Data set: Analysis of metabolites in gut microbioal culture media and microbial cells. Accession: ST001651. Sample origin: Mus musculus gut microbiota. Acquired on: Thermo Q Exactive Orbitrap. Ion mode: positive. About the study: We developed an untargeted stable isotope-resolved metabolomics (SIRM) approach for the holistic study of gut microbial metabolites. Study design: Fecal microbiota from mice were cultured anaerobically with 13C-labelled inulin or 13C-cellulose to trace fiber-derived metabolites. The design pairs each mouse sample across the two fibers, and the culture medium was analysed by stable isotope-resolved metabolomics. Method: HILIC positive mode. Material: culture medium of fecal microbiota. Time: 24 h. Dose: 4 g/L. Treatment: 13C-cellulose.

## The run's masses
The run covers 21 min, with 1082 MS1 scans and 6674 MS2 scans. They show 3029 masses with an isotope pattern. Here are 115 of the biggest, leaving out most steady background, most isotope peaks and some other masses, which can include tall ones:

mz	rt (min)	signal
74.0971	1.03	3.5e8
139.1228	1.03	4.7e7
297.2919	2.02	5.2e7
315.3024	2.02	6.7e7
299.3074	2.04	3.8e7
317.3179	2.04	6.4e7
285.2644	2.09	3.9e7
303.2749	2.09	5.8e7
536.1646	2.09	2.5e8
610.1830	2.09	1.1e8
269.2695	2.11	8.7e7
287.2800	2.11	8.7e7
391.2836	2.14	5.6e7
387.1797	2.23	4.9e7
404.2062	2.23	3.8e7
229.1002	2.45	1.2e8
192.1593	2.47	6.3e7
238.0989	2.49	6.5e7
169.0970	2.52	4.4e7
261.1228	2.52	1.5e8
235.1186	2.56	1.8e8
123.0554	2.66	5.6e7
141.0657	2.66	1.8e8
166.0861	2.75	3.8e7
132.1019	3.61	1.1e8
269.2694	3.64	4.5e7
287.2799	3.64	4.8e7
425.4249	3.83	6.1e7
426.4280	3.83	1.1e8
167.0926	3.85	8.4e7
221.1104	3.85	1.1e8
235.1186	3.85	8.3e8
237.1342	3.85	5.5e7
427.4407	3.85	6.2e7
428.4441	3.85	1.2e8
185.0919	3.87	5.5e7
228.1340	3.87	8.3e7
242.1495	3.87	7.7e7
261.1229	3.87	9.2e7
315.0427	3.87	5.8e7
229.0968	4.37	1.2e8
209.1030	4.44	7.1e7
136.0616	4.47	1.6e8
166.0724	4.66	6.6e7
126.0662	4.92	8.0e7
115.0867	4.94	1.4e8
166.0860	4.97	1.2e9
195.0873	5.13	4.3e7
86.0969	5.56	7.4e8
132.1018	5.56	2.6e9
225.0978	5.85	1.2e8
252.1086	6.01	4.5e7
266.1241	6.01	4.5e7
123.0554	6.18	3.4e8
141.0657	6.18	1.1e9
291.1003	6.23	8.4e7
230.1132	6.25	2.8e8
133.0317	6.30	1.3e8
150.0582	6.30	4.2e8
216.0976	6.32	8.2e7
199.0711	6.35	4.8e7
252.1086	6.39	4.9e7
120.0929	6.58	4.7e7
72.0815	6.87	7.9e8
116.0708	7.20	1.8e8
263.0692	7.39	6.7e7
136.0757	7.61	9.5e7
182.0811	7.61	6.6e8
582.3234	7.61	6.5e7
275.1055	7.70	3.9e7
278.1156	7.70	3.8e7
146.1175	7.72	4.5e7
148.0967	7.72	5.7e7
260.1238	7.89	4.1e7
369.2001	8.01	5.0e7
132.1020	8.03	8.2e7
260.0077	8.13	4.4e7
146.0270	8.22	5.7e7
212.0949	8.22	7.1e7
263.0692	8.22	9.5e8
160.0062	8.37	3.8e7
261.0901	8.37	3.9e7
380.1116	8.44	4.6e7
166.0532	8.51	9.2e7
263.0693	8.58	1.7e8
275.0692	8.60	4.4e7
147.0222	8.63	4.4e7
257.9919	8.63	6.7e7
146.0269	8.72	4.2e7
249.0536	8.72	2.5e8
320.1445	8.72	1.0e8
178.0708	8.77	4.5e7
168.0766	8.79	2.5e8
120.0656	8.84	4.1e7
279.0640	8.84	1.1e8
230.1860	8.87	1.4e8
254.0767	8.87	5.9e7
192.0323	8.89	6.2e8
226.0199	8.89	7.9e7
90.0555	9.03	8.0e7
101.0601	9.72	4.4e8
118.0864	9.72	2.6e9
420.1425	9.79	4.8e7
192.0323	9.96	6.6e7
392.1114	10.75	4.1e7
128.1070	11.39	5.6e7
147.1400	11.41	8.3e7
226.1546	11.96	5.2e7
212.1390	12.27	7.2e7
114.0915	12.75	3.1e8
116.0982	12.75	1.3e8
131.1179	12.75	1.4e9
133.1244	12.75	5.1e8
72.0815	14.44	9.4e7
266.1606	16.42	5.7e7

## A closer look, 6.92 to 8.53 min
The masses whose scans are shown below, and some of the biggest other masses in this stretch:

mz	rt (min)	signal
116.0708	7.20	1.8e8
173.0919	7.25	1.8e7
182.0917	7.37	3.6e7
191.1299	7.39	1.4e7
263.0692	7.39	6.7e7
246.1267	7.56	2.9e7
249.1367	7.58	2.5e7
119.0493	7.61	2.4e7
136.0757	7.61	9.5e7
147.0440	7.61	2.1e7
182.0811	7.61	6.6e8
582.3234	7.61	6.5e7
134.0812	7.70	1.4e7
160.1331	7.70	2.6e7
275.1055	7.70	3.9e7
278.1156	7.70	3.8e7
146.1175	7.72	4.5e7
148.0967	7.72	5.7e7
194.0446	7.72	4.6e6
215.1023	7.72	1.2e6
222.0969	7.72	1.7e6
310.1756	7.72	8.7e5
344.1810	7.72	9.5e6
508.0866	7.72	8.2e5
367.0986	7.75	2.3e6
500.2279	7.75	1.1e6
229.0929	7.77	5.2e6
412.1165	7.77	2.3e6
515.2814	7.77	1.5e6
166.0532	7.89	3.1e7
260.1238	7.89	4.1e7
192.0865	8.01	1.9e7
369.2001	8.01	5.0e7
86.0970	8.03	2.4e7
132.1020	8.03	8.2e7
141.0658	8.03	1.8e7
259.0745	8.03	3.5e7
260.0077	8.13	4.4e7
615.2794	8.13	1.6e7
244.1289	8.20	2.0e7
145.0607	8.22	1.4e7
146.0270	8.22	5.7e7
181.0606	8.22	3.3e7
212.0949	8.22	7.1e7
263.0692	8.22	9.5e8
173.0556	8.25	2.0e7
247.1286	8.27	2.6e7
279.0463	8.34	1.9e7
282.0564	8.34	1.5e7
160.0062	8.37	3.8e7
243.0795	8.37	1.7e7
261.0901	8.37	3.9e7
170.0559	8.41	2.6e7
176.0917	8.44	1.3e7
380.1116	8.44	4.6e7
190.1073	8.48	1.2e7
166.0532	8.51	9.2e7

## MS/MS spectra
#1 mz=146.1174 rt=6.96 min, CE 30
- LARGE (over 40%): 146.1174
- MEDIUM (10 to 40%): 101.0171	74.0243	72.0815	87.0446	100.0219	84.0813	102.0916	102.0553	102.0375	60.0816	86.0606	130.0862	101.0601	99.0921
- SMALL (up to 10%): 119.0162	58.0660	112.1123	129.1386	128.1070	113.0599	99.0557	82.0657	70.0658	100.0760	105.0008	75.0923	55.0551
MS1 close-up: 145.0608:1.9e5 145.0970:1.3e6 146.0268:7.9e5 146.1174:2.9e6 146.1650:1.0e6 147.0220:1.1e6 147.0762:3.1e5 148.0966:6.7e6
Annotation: Composition C7H16NO2+; not identified further.
Fragment ions: 55.0551 = C4H7+ | 58.0660 = C3H8N+ | 60.0816 = C3H10N+ | 70.0658 = C4H8N+ | 72.0815 = C4H10N+ | 74.0243 = C2H4NO2+ | 82.0657 = C5H8N+ | 84.0813 = C5H10N+ | 86.0606 = C4H8NO+ | 87.0446 = C4H7O2+ | 100.0760 = C5H10NO+ | 101.0601 = C5H9O2+ | 102.0553 = C4H8NO2+ | 102.0916 = C5H12NO+ | 128.1070 = C7H14NO+ | 130.0862 = C6H12NO2+ | 146.1174 = C7H16NO2+ precursor

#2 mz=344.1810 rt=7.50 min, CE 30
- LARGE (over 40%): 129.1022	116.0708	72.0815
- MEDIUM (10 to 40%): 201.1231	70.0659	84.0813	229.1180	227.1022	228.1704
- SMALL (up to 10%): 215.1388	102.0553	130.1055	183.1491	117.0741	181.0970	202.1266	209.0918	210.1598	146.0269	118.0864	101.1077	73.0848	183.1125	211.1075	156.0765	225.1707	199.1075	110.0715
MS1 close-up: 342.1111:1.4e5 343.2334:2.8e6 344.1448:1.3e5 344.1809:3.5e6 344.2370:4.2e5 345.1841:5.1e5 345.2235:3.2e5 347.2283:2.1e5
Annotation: Composition C15H26N3O6+; not identified further. Likely class: Carboxylic acids and derivatives. Possibly formed in the source.
Fragment ions: 70.0659 = C4H8N+ | 72.0815 = C4H10N+ | 84.0813 = C5H10N+ | 102.0553 = C4H8NO2+ | 116.0708 = C5H10NO2+ | 129.1022 = C6H13N2O+ | 181.0970 = C9H13N2O2+ | 183.1491 = C10H19N2O+ | 201.1231 = C9H17N2O3+ | 215.1388 = C10H19N2O3+ | 227.1022 = C10H15N2O4+ | 228.1704 = C11H22N3O2+ | 229.1180 = C10H17N2O4+

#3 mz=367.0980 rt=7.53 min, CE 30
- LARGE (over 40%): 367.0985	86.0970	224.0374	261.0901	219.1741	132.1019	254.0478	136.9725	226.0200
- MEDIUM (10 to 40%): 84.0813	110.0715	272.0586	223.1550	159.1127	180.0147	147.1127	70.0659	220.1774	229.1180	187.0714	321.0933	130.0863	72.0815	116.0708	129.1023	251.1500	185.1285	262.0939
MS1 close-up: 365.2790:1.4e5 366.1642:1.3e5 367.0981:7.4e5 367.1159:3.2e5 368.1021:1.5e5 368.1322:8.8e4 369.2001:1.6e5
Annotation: Mass differences fit CH2O2 to 321.0933. Small ions: 147.1127 C6H15N2O2+, 116.0708 C5H10NO2+, 86.0970 C5H12N+, 84.0813 C5H10N+, 72.0815 C4H10N+, 70.0659 C4H8N+. Often a marker: 86.0970 (leucine or isoleucine immonium), 84.0813 (lysine or pipecolate immonium), 70.0659 (proline immonium); isomers are possible. Tentative formulas, best first: C13H23N2O6S2+, score 0.25.

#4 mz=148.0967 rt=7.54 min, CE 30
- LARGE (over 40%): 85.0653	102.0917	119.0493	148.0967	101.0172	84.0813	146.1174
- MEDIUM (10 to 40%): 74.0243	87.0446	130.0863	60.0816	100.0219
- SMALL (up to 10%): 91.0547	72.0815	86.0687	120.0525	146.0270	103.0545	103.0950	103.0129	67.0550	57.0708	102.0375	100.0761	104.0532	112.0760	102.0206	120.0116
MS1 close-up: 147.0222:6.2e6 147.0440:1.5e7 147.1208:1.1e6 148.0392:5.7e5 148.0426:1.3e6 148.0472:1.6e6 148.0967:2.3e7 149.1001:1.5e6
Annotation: Composition C6H14NO3+; not identified further.
Fragment ions: 60.0816 = C3H10N+ | 72.0815 = C4H10N+ | 74.0243 = C2H4NO2+ | 84.0813 = C5H10N+ | 85.0653 = C5H9O+ | 87.0446 = C4H7O2+ | 102.0917 = C5H12NO+ | 130.0863 = C6H12NO2+ | 148.0967 = C6H14NO3+ precursor

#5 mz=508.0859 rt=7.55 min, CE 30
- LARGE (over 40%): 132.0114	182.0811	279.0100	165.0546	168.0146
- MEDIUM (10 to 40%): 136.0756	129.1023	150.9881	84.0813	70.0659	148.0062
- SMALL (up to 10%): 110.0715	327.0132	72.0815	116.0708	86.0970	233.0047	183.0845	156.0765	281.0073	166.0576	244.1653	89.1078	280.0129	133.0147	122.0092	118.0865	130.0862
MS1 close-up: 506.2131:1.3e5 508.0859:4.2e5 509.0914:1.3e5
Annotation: Small ions: 156.0765 C6H10N3O2+, 116.0708 C5H10NO2+, 86.0970 C5H12N+, 84.0813 C5H10N+, 72.0815 C4H10N+, 70.0659 C4H8N+.

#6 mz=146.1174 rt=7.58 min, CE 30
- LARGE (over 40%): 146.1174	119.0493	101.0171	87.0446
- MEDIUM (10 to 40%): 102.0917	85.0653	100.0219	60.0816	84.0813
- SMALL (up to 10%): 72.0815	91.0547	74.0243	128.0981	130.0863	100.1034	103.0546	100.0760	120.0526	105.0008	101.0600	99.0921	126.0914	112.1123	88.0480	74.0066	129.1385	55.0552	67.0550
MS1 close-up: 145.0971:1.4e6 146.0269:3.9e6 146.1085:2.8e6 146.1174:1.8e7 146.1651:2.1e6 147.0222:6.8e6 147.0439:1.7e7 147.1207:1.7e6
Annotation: Composition C7H16NO2+; not identified further.

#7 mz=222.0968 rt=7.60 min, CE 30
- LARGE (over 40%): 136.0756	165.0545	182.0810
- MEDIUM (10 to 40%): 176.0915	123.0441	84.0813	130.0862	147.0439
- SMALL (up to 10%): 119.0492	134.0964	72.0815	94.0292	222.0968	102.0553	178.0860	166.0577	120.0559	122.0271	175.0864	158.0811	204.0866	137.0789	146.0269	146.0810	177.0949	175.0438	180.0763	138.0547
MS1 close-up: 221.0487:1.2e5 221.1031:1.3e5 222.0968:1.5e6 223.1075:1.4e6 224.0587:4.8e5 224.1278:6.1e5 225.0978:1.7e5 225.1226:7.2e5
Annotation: C8H16NO6+; most likely C8H15NO6 as [M+H]+. No structure assigned.

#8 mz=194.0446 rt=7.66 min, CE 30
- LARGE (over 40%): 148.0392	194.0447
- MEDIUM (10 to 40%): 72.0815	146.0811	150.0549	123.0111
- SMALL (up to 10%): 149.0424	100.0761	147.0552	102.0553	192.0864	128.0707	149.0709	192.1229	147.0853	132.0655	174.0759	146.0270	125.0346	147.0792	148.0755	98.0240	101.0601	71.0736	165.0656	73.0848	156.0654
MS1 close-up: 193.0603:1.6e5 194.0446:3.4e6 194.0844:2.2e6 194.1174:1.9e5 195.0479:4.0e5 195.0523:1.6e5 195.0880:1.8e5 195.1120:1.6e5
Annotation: [M+H]+ of C9H7NO4, probably Dopachrome, O=C1C=C2CC(C(=O)O)NC2=CC1=O.
Structure candidates for C9H7NO4 [M+H]+, most likely first: Dopachrome, O=C1C=C2CC(C(=O)O)NC2=CC1=O: 0.71 | not listed: 0.29
Fragment ions: 148.0392 = C8H6NO2+ | 150.0549 = C8H8NO2+ | 194.0447 = C9H8NO4+ precursor

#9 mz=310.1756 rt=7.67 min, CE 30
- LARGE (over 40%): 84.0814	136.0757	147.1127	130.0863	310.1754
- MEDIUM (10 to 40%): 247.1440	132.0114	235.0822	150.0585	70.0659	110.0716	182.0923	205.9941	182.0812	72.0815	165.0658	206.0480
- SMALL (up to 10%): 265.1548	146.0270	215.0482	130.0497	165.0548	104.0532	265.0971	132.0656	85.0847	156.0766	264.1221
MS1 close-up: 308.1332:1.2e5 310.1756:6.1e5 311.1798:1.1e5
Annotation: C15H24N3O4+; most likely C15H23N3O4 as [M+H]+. No structure assigned. Likely class: Carboxylic acids and derivatives.
Structure candidates for C15H23N3O4 [M+H]+, most likely first: tyrosyllysine, NCCCCC(NC(=O)C(N)Cc1ccc(O)cc1)C(=O)O: 0.08 | NC(CCCCNC(=O)C(N)Cc1ccc(O)cc1)C(=O)O (in silico): 0.05 | not listed: 0.87
Fragment ions: 70.0659 = C4H8N+ | 72.0815 = C4H10N+ | 84.0814 = C5H10N+ | 110.0716 = C5H8N3+ | 130.0497 = C5H8NO3+ | 130.0863 = C6H12NO2+ | 132.0656 = C5H10NO3+ | 136.0757 = C8H10NO+ | 147.1127 = C6H15N2O2+ | 156.0766 = C6H10N3O2+ | 165.0548 = C9H9O3+ | 165.0658 = C8H9N2O2+ | 182.0812 = C9H12NO3+ | 182.0923 = C8H12N3O2+ | 247.1440 = C14H19N2O2+ | 264.1221 = C14H18NO4+ | 265.1548 = C14H21N2O3+ | 310.1754 = C15H24N3O4+ precursor

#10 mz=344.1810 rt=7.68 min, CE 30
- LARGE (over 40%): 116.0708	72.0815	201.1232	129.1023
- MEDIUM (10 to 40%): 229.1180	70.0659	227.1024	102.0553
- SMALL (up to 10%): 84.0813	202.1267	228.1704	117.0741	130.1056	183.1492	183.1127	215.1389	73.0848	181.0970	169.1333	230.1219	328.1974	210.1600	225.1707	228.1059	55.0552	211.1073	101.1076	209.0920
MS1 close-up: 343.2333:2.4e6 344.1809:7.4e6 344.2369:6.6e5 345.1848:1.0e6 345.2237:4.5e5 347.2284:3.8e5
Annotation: Tentatively Glu-Val-Pro, CC(C)C(NC(=O)C(N)CCC(=O)O)C(=O)N1CCCC1C(=O)O or a related isomer (C15H25N3O6, [M+H]+). Likely class: Carboxylic acids and derivatives.
Structure candidates for C15H25N3O6 [M+H]+, most likely first: Glu-Val-Pro, CC(C)C(NC(=O)C(N)CCC(=O)O)C(=O)N1CCCC1C(=O)O: 0.24 | not listed: 0.76
Fragment ions: 70.0659 = C4H8N+ | 72.0815 = C4H10N+ | 84.0813 = C5H10N+ | 102.0553 = C4H8NO2+ | 116.0708 = C5H10NO2+ | 129.1023 = C6H13N2O+ | 183.1492 = C10H19N2O+ | 201.1232 = C9H17N2O3+ | 227.1024 = C10H15N2O4+ | 228.1704 = C11H22N3O2+ | 229.1180 = C10H17N2O4+

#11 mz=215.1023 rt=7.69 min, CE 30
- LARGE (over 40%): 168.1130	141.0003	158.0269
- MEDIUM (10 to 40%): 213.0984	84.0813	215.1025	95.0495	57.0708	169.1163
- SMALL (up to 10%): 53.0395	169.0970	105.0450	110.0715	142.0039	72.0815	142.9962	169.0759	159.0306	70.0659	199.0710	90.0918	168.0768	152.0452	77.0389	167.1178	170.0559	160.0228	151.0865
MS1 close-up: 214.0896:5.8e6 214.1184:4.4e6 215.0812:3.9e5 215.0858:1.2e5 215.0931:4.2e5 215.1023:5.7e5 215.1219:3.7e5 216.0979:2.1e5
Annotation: Tentative composition C9H15N2O4+. This spectrum alone may not be enough to confirm it. Much of the strong signal is not assigned to this ion. The spectrum may be mixed.

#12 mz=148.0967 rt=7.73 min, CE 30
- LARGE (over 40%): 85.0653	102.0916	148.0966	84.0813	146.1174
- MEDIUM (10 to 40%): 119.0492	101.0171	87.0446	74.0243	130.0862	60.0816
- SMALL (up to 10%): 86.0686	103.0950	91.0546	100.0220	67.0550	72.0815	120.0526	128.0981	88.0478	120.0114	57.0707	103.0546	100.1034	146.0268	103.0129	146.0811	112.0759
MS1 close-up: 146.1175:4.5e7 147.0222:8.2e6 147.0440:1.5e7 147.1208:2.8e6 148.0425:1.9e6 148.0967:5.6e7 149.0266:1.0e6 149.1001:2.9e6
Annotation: Composition C6H14NO3+; not identified further.
Fragment ions: 60.0816 = C3H10N+ | 74.0243 = C2H4NO2+ | 84.0813 = C5H10N+ | 85.0653 = C5H9O+ | 87.0446 = C4H7O2+ | 102.0916 = C5H12NO+ | 130.0862 = C6H12NO2+ | 148.0966 = C6H14NO3+ precursor

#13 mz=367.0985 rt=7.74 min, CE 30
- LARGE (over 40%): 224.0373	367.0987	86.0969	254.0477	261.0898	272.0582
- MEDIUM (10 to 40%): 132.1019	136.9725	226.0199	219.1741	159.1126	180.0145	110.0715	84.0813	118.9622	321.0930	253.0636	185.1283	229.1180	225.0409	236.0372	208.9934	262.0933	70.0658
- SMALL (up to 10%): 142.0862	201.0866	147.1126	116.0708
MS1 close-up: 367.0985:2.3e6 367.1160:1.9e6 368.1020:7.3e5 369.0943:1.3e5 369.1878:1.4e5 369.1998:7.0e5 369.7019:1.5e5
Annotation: Mass differences fit CH2O2 to 321.0930. Small ions: 147.1126 C6H15N2O2+, 116.0708 C5H10NO2+, 86.0969 C5H12N+, 84.0813 C5H10N+, 70.0658 C4H8N+. Often a marker: 86.0969 (leucine or isoleucine immonium), 84.0813 (lysine or pipecolate immonium); isomers are possible. Tentative formulas, best first: C13H23N2O6S2+, score 0.44.

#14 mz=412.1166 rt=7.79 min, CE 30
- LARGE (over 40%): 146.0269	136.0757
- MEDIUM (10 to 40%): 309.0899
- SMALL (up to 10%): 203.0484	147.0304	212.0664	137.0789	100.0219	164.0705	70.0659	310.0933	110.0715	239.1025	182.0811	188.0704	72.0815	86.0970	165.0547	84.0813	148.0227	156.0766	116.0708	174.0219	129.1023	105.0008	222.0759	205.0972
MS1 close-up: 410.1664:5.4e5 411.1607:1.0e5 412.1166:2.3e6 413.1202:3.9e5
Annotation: Tentative formulas, best first: C17H22N3O7S+, score 0.49.

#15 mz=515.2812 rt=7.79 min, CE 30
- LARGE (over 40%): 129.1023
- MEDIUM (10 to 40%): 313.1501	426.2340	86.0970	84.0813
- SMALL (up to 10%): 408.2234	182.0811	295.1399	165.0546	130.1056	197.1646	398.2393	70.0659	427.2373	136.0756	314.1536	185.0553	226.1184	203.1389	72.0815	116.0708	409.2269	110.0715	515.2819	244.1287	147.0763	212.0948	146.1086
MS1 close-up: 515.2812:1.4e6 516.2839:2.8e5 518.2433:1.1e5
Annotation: Small ions: 86.0970 C5H12N+, 84.0813 C5H10N+, 70.0659 C4H8N+.

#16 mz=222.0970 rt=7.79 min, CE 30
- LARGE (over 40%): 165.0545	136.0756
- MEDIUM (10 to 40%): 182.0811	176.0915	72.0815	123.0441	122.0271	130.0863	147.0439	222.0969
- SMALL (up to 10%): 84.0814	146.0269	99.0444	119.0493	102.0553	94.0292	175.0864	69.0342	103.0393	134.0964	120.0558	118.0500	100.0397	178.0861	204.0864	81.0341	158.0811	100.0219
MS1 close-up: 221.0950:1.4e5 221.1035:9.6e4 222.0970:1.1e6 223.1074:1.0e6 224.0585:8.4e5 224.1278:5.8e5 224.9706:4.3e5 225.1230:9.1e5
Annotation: C8H16NO6+; most likely C8H15NO6 as [M+H]+. No structure assigned.

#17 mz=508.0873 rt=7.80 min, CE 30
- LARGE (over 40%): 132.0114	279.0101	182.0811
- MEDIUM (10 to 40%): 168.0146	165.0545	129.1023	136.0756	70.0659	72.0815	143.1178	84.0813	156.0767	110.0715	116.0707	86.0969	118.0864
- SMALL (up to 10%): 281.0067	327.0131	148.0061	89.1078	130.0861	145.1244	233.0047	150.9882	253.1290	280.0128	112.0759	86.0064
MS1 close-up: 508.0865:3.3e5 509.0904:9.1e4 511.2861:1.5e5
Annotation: Small ions: 156.0767 C6H10N3O2+, 118.0864 C5H12NO2+, 116.0707 C5H10NO2+, 89.1078 C4H13N2+, 86.0969 C5H12N+, 84.0813 C5H10N+, 72.0815 C4H10N+, 70.0659 C4H8N+. Often a marker: 84.0813 (lysine or pipecolate immonium), 70.0659 (proline immonium); isomers are possible.

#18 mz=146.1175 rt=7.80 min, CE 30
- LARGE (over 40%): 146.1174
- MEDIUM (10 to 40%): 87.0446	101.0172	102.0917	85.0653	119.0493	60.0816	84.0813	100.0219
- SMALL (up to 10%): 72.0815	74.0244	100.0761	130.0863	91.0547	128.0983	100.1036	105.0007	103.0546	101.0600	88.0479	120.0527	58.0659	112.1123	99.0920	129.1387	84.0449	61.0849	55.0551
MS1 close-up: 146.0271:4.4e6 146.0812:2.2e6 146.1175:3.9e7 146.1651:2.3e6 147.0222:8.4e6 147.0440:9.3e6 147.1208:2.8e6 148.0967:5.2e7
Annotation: Composition C7H16NO2+; not identified further.
Fragment ions: 60.0816 = C3H10N+ | 72.0815 = C4H10N+ | 74.0244 = C2H4NO2+ | 84.0813 = C5H10N+ | 85.0653 = C5H9O+ | 87.0446 = C4H7O2+ | 100.0761 = C5H10NO+ | 102.0917 = C5H12NO+ | 130.0863 = C6H12NO2+ | 146.1174 = C7H16NO2+ precursor

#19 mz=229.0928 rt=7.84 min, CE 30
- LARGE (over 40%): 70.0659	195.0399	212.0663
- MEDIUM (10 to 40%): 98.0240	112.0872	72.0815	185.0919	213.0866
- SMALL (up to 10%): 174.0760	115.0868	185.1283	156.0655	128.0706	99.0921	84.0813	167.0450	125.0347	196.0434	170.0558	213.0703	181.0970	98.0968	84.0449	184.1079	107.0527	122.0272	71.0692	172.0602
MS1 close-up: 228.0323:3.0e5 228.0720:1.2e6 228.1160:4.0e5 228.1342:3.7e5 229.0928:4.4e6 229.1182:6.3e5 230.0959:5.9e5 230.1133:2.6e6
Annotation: Tentative composition C8H13N4O4+.
Fragment ions: 70.0659 = C4H8N+ | 72.0815 = C4H10N+ | 84.0449 = C4H6NO+ | 84.0813 = C5H10N+ | 98.0240 = C4H4NO2+ | 98.0968 = C6H12N+ | 99.0921 = C5H11N2+ | 112.0872 = C5H10N3+ | 115.0868 = C5H11N2O+ | 125.0347 = C5H5N2O2+ | 128.0706 = C6H10NO2+ | 156.0655 = C7H10NO3+ | 167.0450 = C7H7N2O3+ | 170.0558 = C6H8N3O3+ | 174.0760 = C7H12NO4+ | 212.0663 = C8H10N3O4+

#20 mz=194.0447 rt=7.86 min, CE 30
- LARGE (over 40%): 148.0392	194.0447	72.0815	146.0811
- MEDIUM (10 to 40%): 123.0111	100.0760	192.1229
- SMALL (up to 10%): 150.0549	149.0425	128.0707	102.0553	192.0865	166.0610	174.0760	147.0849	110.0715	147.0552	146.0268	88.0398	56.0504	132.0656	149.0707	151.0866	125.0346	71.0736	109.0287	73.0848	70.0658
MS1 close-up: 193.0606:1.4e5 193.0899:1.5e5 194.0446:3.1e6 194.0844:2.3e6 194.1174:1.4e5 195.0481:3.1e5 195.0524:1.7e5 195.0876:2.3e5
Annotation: [M+H]+ of C9H7NO4, probably Dopachrome, O=C1C=C2CC(C(=O)O)NC2=CC1=O.

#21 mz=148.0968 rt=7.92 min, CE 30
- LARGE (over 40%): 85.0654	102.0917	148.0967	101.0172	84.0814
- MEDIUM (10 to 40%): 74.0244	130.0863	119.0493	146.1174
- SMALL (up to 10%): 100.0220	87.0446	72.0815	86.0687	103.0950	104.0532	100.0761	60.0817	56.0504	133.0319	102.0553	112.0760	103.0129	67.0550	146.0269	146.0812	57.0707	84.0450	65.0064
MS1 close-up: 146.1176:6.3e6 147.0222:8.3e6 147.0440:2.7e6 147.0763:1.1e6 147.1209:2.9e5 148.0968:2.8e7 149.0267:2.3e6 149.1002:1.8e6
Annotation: Composition C6H14NO3+; not identified further.
Fragment ions: 60.0817 = C3H10N+ | 72.0815 = C4H10N+ | 74.0244 = C2H4NO2+ | 84.0814 = C5H10N+ | 85.0654 = C5H9O+ | 87.0446 = C4H7O2+ | 100.0761 = C5H10NO+ | 102.0917 = C5H12NO+ | 130.0863 = C6H12NO2+ | 148.0967 = C6H14NO3+ precursor

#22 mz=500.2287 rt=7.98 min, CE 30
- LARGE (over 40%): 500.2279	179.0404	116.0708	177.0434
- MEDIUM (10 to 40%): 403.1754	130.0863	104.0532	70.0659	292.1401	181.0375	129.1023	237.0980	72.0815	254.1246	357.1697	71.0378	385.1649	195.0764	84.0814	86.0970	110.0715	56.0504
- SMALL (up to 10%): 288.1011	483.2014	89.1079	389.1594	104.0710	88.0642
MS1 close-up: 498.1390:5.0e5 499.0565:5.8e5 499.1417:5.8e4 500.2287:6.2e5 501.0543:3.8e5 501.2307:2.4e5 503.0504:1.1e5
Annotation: Mass differences fit NH3 to 483.2014. Small ions: 116.0708 C5H10NO2+, 104.0710 C4H10NO2+, 89.1079 C4H13N2+, 86.0970 C5H12N+, 84.0814 C5H10N+, 72.0815 C4H10N+, 70.0659 C4H8N+, 56.0504 C3H6N+. Often a marker: 86.0970 (leucine or isoleucine immonium), 84.0814 (lysine or pipecolate immonium), 70.0659 (proline immonium); isomers are possible.

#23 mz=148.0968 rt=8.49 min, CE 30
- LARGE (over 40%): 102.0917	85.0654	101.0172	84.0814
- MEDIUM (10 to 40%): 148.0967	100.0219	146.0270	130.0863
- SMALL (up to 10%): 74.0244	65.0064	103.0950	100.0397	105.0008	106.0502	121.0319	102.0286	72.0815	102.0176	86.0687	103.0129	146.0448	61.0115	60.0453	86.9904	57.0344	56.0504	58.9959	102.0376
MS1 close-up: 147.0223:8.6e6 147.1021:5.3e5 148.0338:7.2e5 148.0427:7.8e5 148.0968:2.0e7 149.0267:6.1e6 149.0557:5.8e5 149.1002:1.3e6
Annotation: Composition C6H14NO3+; not identified further. Likely class: Carboxylic acids and derivatives.
Fragment ions: 72.0815 = C4H10N+ | 74.0244 = C2H4NO2+ | 84.0814 = C5H10N+ | 85.0654 = C5H9O+ | 100.0397 = C4H6NO2+ | 102.0917 = C5H12NO+ | 106.0502 = C3H8NO3+ | 130.0863 = C6H12NO2+ | 148.0967 = C6H14NO3+ precursor

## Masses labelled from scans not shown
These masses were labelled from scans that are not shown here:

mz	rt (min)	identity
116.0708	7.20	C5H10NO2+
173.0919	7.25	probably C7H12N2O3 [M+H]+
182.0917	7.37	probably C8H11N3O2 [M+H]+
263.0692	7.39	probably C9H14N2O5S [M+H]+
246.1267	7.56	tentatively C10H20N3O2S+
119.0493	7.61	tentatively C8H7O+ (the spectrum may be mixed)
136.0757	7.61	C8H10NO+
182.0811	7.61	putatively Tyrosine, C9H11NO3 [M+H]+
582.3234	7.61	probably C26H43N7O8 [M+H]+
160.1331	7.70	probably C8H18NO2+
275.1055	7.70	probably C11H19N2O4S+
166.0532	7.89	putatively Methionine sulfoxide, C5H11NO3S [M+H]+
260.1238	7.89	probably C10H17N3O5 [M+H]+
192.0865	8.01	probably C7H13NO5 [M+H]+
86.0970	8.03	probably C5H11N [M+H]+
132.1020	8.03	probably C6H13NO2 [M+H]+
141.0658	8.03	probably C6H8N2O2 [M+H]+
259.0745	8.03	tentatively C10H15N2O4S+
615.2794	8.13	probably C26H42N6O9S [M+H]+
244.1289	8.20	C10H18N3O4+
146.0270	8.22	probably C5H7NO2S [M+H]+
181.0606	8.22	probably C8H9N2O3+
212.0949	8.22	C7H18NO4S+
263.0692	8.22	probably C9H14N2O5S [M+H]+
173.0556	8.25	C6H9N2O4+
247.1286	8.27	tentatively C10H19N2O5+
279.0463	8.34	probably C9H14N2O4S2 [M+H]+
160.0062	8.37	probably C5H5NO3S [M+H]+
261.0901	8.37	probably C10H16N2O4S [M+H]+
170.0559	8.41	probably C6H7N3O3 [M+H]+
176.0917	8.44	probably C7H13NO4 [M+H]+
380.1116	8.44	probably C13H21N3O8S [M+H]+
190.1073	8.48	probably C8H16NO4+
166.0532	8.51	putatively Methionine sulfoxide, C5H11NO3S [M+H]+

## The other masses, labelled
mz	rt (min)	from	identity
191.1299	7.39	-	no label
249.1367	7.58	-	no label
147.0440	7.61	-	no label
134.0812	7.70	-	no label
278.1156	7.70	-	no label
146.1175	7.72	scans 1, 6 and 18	C7H16NO2+
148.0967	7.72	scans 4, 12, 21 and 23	C6H14NO3+
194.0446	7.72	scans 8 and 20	likely Dopachrome, C9H7NO4 [M+H]+
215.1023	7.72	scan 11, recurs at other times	tentatively C9H15N2O4+ (the spectrum may be mixed) (perhaps background, or a peak's tail)
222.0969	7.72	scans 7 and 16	probably C8H15NO6 [M+H]+
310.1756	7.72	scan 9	probably C15H23N3O4 [M+H]+
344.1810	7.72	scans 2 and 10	tentatively Glu-Val-Pro or an isomer, C15H25N3O6 [M+H]+
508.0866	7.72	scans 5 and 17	no label
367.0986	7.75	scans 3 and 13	no label
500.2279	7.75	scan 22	no label
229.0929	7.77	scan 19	tentatively C8H13N4O4+
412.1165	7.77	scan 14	no label
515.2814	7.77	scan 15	no label
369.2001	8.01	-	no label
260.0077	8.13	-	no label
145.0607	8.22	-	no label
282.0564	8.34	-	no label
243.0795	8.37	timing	probably [M+H-H2O]+ of the molecule that gives 261.0901 (C10H16N2O4S)

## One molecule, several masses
- At 8.37 min, 2 masses probably come from one molecule, C10H16N2O4S: 261.0901 [M+H]+ and 243.0795 [M+H-H2O]+.